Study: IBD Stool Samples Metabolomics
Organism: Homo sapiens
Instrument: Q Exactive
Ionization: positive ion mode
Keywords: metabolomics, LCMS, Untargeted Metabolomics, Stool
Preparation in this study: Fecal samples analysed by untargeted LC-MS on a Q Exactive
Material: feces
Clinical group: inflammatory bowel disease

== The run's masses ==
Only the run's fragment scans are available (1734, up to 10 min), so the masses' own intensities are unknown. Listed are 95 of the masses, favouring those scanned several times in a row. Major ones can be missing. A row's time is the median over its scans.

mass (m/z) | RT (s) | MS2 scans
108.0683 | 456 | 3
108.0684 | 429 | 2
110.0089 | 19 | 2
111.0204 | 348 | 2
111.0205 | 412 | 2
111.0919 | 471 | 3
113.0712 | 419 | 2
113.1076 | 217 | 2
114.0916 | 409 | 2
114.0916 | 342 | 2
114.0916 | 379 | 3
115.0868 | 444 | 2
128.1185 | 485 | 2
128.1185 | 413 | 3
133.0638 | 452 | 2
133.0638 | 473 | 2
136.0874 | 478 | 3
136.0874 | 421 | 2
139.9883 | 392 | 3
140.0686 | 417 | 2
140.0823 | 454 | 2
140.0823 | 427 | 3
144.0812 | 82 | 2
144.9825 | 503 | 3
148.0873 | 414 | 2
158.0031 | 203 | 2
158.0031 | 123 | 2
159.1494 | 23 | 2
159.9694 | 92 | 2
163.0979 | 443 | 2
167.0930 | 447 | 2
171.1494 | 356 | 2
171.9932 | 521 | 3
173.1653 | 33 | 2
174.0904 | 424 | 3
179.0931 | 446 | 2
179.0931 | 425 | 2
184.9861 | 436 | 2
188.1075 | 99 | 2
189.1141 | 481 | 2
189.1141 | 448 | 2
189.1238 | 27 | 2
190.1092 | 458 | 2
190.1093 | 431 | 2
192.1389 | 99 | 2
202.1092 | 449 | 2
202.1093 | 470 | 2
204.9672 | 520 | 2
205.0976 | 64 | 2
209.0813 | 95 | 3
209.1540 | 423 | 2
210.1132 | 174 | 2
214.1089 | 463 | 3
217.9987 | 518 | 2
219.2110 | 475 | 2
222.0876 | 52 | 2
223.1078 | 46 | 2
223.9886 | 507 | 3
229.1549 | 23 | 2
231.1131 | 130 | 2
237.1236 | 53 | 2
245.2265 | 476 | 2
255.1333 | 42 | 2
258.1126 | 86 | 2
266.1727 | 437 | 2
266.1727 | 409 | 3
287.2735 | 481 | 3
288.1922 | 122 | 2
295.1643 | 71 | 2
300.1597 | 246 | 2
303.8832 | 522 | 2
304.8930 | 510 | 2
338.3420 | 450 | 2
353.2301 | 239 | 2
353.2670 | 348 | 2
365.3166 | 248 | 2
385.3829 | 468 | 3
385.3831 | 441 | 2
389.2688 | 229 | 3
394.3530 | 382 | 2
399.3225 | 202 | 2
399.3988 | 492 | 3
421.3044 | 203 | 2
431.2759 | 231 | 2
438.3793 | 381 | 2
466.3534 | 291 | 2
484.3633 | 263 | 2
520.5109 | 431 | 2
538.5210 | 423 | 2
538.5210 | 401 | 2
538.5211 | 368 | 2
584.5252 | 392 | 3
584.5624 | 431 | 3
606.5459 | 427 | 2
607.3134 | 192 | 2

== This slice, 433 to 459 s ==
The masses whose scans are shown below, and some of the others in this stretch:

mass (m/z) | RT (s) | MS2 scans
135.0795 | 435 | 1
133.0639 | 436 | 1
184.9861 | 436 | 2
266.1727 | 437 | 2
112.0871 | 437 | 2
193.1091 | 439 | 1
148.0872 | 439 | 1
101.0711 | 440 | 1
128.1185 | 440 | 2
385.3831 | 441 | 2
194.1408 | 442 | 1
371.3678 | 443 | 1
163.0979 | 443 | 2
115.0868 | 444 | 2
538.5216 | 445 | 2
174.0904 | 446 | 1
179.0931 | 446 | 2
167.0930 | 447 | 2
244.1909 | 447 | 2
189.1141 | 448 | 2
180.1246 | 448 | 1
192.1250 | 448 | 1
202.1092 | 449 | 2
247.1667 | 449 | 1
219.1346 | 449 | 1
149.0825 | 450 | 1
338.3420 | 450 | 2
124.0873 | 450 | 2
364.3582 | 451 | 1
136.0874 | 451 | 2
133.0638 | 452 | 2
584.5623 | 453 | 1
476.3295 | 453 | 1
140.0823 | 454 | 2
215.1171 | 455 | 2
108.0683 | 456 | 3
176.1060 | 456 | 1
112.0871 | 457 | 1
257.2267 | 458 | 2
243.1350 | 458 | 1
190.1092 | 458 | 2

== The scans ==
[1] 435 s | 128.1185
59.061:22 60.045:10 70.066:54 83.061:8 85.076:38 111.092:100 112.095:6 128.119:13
Composition C6H14N3+; not identified further.
Fragment ions:
59.061 C2H7N2+ (loss of C4H7N)
70.066 C4H8N+ (loss of C2H6N2)
83.061 C4H7N2+ (loss of C2H7N)
85.076 C4H9N2+ (loss of C2H5N)
111.092 C6H11N2+ (loss of NH3)
128.119 C6H14N3+ precursor
Structure candidates for C6H13N3 [M+H]+, most likely first:
2-(2-methyl-4,5-dihydroimidazol-1-yl)ethanamine, CC1=NCCN1CCN (0.10)
something else (0.90)

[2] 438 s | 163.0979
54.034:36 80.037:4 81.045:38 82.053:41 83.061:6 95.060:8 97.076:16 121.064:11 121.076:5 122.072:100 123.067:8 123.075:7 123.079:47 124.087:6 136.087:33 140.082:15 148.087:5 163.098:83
Composition C8H11N4+; not identified further.
Fragment ions:
54.034 C3H4N+
81.045 C4H5N2+ (loss of C4H6N2)
83.061 C4H7N2+ (loss of C4H4N2)
95.060 C5H7N2+ (loss of C3H4N2)
97.076 C5H9N2+ (loss of C3H2N2)
121.064 C6H7N3+•
121.076 C7H9N2+ (loss of CH2N2)
122.072 C6H8N3+ (loss of C2H3N)
123.067 C5H7N4+ (loss of C3H4)
123.079 C6H9N3+•
124.087 C6H10N3+ (loss of C2HN)
136.087 C7H10N3+ (loss of HCN)
163.098 C8H11N4+ precursor

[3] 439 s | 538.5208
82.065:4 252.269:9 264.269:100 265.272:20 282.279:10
[M+H]+ of Cer 18:1;O2/16:0, C34H67NO3 (rule-based lipid annotation).
Fragment ions:
82.065 C5H8N+
252.269 C17H34N+
264.269 C18H34N+
282.279 C18H36NO+

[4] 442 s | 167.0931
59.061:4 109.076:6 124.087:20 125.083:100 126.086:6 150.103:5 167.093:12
Composition C7H11N4O+; not identified further.
Fragment ions:
59.061 C2H7N2+
109.076 C6H9N2+ (loss of CH2N2O)
124.087 C6H10N3+ (loss of HNCO)
125.083 C5H9N4+ (loss of C2H2O)
167.093 C7H11N4O+ precursor

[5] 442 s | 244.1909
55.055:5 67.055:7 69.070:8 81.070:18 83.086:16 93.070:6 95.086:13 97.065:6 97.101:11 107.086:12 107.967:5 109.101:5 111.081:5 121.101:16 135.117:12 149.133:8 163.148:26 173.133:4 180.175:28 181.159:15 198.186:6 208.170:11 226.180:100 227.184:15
Likely formula C13H25NO3 ([M+H]+, ion C13H26NO3+).
Fragment ions:
55.055 C4H7+
67.055 C5H7+
69.070 C5H9+
81.070 C6H9+
83.086 C6H11+
93.070 C7H9+
95.086 C7H11+
97.065 C6H9O+
97.101 C7H13+
107.086 C8H11+
109.101 C8H13+
111.081 C7H11O+
121.101 C9H13+
135.117 C10H15+
149.133 C11H17+
163.148 C12H19+
173.133 C13H17+
180.175 C12H22N+ (loss of CH2O2 + H2O)
181.159 C12H21O+ (loss of CH5NO2)
198.186 C12H24NO+ (loss of CH2O2)
208.170 C13H22NO+ (loss of 2 H2O)
226.180 C13H24NO2+ (loss of H2O)
Structure candidates for C13H25NO3 [M+H]+, most likely first:
13-amino-13-oxotridecanoic acid, NC(=O)CCCCCCCCCCCC(=O)O (in silico) (0.21)
something else (0.79)

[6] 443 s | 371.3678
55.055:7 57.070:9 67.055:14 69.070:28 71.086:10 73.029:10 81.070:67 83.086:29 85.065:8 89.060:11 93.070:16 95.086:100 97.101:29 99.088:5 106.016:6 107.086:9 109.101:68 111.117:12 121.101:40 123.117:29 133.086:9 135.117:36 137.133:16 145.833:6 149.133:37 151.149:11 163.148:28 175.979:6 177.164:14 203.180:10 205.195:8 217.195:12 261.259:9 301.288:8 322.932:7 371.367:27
Composition C27H47+; not identified further.
Fragment ions:
55.055 C4H7+
57.070 C4H9+
67.055 C5H7+
69.070 C5H9+
71.086 C5H11+
81.070 C6H9+
83.086 C6H11+
93.070 C7H9+
95.086 C7H11+
97.101 C7H13+
107.086 C8H11+
109.101 C8H13+
111.117 C8H15+
121.101 C9H13+
123.117 C9H15+
135.117 C10H15+
137.133 C10H17+
149.133 C11H17+
151.149 C11H19+
163.148 C12H19+
177.164 C13H21+
203.180 C15H23+
205.195 C15H25+
217.195 C16H25+
261.259 C19H33+
371.367 C27H47+ precursor

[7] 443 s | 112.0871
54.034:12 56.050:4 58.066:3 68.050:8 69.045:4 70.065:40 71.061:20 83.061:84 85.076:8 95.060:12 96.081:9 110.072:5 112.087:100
Composition C5H10N3+; not identified further.
Fragment ions:
54.034 C3H4N+ (loss of C2H6N2)
56.050 C3H6N+ (loss of C2H4N2)
58.066 C3H8N+ (loss of C2H2N2)
68.050 C4H6N+ (loss of CH4N2)
69.045 C3H5N2+ (loss of C2H5N)
70.065 C4H8N+ (loss of CH2N2)
71.061 C3H7N2+ (loss of C2H3N)
83.061 C4H7N2+ (loss of CH3N)
85.076 C4H9N2+ (loss of HCN)
95.060 C5H7N2+ (loss of NH3)
112.087 C5H10N3+ precursor

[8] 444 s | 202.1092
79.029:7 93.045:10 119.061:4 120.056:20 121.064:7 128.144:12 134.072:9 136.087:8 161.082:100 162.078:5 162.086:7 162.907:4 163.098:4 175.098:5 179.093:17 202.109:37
Composition C10H12N5+; not identified further.
Fragment ions:
79.029 C4H3N2+
93.045 C5H5N2+
119.061 C7H7N2+ (loss of C3H5N3)
120.056 C6H6N3+ (loss of C4H6N2)
134.072 C7H8N3+ (loss of C3H4N2)
136.087 C7H10N3+ (loss of C3H2N2)
161.082 C8H9N4+ (loss of C2H3N)
162.078 C7H8N5+ (loss of C3H4)
163.098 C8H11N4+ (loss of C2HN)
175.098 C9H11N4+ (loss of HCN)
202.109 C10H12N5+ precursor

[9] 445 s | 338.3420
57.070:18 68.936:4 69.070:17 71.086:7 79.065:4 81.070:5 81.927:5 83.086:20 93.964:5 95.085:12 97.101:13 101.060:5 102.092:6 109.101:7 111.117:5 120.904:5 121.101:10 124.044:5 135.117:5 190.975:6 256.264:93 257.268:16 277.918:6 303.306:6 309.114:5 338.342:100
Likely formula C22H43NO ([M+H]+, ion C22H44NO+).
Fragment ions:
57.070 C4H9+
69.070 C5H9+
71.086 C5H11+
81.070 C6H9+
83.086 C6H11+
95.085 C7H11+
97.101 C7H13+
102.092 C5H12NO+
109.101 C8H13+
111.117 C8H15+
121.101 C9H13+
135.117 C10H15+
256.264 C16H34NO+ (loss of C6H10)
303.306 C22H39+ (loss of H2O + NH3)
338.342 C22H44NO+ precursor
Structure candidates for C22H43NO [M+H]+, most likely first:
N-cyclohexylhexadecanamide, CCCCCCCCCCCCCCCC(=O)NC1CCCCC1 (0.18)
something else (0.82)

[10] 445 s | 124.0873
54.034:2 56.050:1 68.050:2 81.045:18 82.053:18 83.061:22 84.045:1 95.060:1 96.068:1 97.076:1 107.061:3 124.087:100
Composition C6H10N3+; not identified further.
Fragment ions:
54.034 C3H4N+ (loss of C3H6N2)
56.050 C3H6N+ (loss of C3H4N2)
68.050 C4H6N+ (loss of C2H4N2)
81.045 C4H5N2+ (loss of C2H5N)
83.061 C4H7N2+ (loss of C2H3N)
95.060 C5H7N2+ (loss of CH3N)
97.076 C5H9N2+ (loss of HCN)
107.061 C6H7N2+ (loss of NH3)
124.087 C6H10N3+ precursor

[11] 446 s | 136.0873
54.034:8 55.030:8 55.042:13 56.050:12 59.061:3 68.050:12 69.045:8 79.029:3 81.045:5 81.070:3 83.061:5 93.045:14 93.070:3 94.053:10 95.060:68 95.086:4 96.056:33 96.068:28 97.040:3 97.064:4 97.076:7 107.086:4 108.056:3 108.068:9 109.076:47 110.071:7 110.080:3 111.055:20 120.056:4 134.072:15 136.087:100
Composition C7H10N3+; not identified further.
Fragment ions:
54.034 C3H4N+ (loss of C4H6N2)
55.030 C2H3N2+ (loss of C5H7N)
56.050 C3H6N+ (loss of C4H4N2)
59.061 C2H7N2+ (loss of C5H3N)
68.050 C4H6N+ (loss of C3H4N2)
69.045 C3H5N2+ (loss of C4H5N)
79.029 C4H3N2+ (loss of C3H7N)
81.045 C4H5N2+ (loss of C3H5N)
81.070 C6H9+ (loss of CHN3)
83.061 C4H7N2+ (loss of C3H3N)
93.045 C5H5N2+ (loss of C2H5N)
94.053 C5H6N2+•
95.060 C5H7N2+ (loss of C2H3N)
96.056 C4H6N3+ (loss of C3H4)
97.076 C5H9N2+ (loss of C2HN)
108.056 C5H6N3+ (loss of C2H4)
108.068 C6H8N2+•
109.076 C6H9N2+ (loss of HCN)
110.071 C5H8N3+ (loss of C2H2)
120.056 C6H6N3+ (loss of CH4)
136.087 C7H10N3+ precursor

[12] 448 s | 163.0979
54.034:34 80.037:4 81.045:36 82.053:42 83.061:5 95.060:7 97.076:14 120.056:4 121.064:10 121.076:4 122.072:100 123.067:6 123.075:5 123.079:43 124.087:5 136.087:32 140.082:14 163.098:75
Composition C8H11N4+; not identified further.
Fragment ions:
54.034 C3H4N+
81.045 C4H5N2+ (loss of C4H6N2)
83.061 C4H7N2+ (loss of C4H4N2)
95.060 C5H7N2+ (loss of C3H4N2)
97.076 C5H9N2+ (loss of C3H2N2)
120.056 C6H6N3+ (loss of C2H5N)
121.076 C7H9N2+ (loss of CH2N2)
122.072 C6H8N3+ (loss of C2H3N)
123.067 C5H7N4+ (loss of C3H4)
123.079 C6H9N3+•
124.087 C6H10N3+ (loss of C2HN)
136.087 C7H10N3+ (loss of HCN)
163.098 C8H11N4+ precursor

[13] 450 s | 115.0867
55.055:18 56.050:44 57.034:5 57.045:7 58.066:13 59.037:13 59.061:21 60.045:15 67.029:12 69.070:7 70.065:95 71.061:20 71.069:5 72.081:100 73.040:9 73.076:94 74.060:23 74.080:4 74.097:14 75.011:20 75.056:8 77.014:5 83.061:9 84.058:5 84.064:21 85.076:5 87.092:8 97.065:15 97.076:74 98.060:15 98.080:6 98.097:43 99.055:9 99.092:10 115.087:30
Likely formula C5H10N2O ([M+H]+, ion C5H11N2O+).
Fragment ions:
55.055 C4H7+ (loss of CH4N2O)
56.050 C3H6N+ (loss of C2H5NO)
57.034 C3H5O+ (loss of C2H6N2)
57.045 C2H5N2+ (loss of C3H6O)
58.066 C3H8N+ (loss of C2H3NO)
59.061 C2H7N2+ (loss of C3H4O)
60.045 C2H6NO+ (loss of C3H5N)
67.029 C3H3N2+
70.065 C4H8N+ (loss of CH3NO)
71.061 C3H7N2+ (loss of C2H4O)
72.081 C4H10N+ (loss of HNCO)
73.040 C2H5N2O+ (loss of C3H6)
73.076 C3H9N2+ (loss of C2H2O)
74.060 C3H8NO+ (loss of C2H3N)
75.056 C2H7N2O+ (loss of C3H4)
83.061 C4H7N2+ (loss of CH4O)
85.076 C4H9N2+ (loss of CH2O)
87.092 C4H11N2+ (loss of CO)
97.076 C5H9N2+ (loss of H2O)
98.060 C5H8NO+ (loss of NH3)
99.055 C4H7N2O+ (loss of CH4)
115.087 C5H11N2O+ precursor

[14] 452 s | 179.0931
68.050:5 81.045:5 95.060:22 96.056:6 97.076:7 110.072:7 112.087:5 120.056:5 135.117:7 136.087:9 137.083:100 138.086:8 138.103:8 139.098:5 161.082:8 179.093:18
Composition C8H11N4O+; not identified further.
Fragment ions:
68.050 C4H6N+
81.045 C4H5N2+ (loss of C4H6N2O)
95.060 C5H7N2+ (loss of C3H4N2O)
96.056 C4H6N3+ (loss of C4H5NO)
97.076 C5H9N2+ (loss of C3H2N2O)
110.072 C5H8N3+ (loss of C3H3NO)
112.087 C5H10N3+ (loss of C3HNO)
120.056 C6H6N3+ (loss of C2H5NO)
136.087 C7H10N3+ (loss of HNCO)
137.083 C6H9N4+ (loss of C2H2O)
161.082 C8H9N4+ (loss of H2O)
179.093 C8H11N4O+ precursor

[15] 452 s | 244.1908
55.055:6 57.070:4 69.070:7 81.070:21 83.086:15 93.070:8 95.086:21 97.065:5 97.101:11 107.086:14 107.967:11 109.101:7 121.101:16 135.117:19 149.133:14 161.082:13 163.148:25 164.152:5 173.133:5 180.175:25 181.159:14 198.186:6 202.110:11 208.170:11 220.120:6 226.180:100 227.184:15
Likely formula C13H25NO3 ([M+H]+, ion C13H26NO3+). Class: Fatty Acyls.
Fragment ions:
55.055 C4H7+
57.070 C4H9+
69.070 C5H9+
81.070 C6H9+
83.086 C6H11+
93.070 C7H9+
95.086 C7H11+
97.065 C6H9O+
97.101 C7H13+
107.086 C8H11+
109.101 C8H13+
121.101 C9H13+
135.117 C10H15+
149.133 C11H17+
163.148 C12H19+
173.133 C13H17+
180.175 C12H22N+ (loss of CH2O2 + H2O)
181.159 C12H21O+ (loss of CH5NO2)
198.186 C12H24NO+ (loss of CH2O2)
208.170 C13H22NO+ (loss of 2 H2O)
226.180 C13H24NO2+ (loss of H2O)
Structure candidates for C13H25NO3 [M+H]+, most likely first:
13-amino-13-oxotridecanoic acid, NC(=O)CCCCCCCCCCCC(=O)O (in silico) (0.21)
something else (0.79)

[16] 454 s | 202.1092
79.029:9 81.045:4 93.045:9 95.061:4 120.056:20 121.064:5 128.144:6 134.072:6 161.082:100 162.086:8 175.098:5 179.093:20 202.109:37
Composition C10H12N5+; not identified further.
Fragment ions:
79.029 C4H3N2+
81.045 C4H5N2+
93.045 C5H5N2+
95.061 C5H7N2+
120.056 C6H6N3+ (loss of C4H6N2)
134.072 C7H8N3+ (loss of C3H4N2)
161.082 C8H9N4+ (loss of C2H3N)
175.098 C9H11N4+ (loss of HCN)
202.109 C10H12N5+ precursor

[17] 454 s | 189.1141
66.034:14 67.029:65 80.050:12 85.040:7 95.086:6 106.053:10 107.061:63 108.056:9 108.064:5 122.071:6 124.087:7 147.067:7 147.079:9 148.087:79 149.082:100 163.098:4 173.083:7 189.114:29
Composition C10H13N4+; not identified further.
Fragment ions:
66.034 C4H4N+
67.029 C3H3N2+
80.050 C5H6N+
95.086 C7H11+ (loss of C3H2N4)
106.053 C6H6N2+•
107.061 C6H7N2+ (loss of C4H6N2)
108.056 C5H6N3+ (loss of C5H7N)
122.071 C6H8N3+ (loss of C4H5N)
124.087 C6H10N3+ (loss of C4H3N)
147.067 C7H7N4+ (loss of C3H6)
148.087 C8H10N3+ (loss of C2H3N)
149.082 C7H9N4+ (loss of C3H4)
163.098 C8H11N4+ (loss of C2H2)
173.083 C9H9N4+ (loss of CH4)
189.114 C10H13N4+ precursor

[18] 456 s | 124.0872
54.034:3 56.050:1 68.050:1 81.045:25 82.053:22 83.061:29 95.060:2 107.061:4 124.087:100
Composition C6H10N3+; not identified further.
Fragment ions:
54.034 C3H4N+ (loss of C3H6N2)
56.050 C3H6N+ (loss of C3H4N2)
68.050 C4H6N+ (loss of C2H4N2)
81.045 C4H5N2+ (loss of C2H5N)
83.061 C4H7N2+ (loss of C2H3N)
95.060 C5H7N2+ (loss of CH3N)
107.061 C6H7N2+ (loss of NH3)
124.087 C6H10N3+ precursor

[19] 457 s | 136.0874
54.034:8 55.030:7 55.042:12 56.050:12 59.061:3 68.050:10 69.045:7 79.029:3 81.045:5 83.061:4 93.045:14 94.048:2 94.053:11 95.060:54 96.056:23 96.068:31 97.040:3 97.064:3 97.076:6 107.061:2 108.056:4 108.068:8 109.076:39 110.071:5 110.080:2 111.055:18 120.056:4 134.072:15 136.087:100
Composition C7H10N3+; not identified further.
Fragment ions:
54.034 C3H4N+ (loss of C4H6N2)
55.030 C2H3N2+ (loss of C5H7N)
56.050 C3H6N+ (loss of C4H4N2)
59.061 C2H7N2+ (loss of C5H3N)
68.050 C4H6N+ (loss of C3H4N2)
69.045 C3H5N2+ (loss of C4H5N)
79.029 C4H3N2+ (loss of C3H7N)
81.045 C4H5N2+ (loss of C3H5N)
83.061 C4H7N2+ (loss of C3H3N)
93.045 C5H5N2+ (loss of C2H5N)
94.053 C5H6N2+•
95.060 C5H7N2+ (loss of C2H3N)
96.056 C4H6N3+ (loss of C3H4)
97.076 C5H9N2+ (loss of C2HN)
107.061 C6H7N2+ (loss of CH3N)
108.056 C5H6N3+ (loss of C2H4)
108.068 C6H8N2+•
109.076 C6H9N2+ (loss of HCN)
110.071 C5H8N3+ (loss of C2H2)
120.056 C6H6N3+ (loss of CH4)
136.087 C7H10N3+ precursor

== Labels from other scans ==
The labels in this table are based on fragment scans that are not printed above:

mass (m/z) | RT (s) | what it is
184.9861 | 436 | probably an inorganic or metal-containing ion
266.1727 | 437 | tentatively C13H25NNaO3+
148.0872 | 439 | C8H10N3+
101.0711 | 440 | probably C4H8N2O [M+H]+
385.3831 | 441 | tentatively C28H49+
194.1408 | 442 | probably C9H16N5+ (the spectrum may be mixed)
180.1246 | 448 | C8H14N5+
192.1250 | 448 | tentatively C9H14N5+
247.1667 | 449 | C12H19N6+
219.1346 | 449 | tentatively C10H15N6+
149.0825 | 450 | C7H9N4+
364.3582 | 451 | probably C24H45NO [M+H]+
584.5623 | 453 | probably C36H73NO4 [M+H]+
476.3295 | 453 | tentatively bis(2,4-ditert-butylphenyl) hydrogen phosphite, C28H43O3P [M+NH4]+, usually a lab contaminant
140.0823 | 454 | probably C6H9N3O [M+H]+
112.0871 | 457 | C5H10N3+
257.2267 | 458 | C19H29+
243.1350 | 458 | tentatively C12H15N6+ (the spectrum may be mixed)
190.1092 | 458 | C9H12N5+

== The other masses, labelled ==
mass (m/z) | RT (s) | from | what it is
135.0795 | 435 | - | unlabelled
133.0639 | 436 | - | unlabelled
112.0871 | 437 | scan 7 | C5H10N3+
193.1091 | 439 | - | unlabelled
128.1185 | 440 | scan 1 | C6H14N3+
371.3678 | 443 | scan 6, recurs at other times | C27H47+ (perhaps background, or a peak's tail)
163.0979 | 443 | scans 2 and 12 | C8H11N4+
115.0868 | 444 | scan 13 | probably C5H10N2O [M+H]+
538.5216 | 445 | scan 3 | Cer 18:1;O2/16:0, C34H67NO3 [M+H]+
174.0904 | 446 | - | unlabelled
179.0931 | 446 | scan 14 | C8H11N4O+
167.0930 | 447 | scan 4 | C7H11N4O+
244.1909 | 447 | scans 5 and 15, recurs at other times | probably C13H25NO3 [M+H]+ (perhaps background, or a peak's tail)
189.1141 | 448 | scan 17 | C10H13N4+
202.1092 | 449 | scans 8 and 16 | C10H12N5+
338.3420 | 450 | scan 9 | probably C22H43NO [M+H]+
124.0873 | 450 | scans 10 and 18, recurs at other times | C6H10N3+ (perhaps background, or a peak's tail)
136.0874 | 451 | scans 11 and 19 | C7H10N3+
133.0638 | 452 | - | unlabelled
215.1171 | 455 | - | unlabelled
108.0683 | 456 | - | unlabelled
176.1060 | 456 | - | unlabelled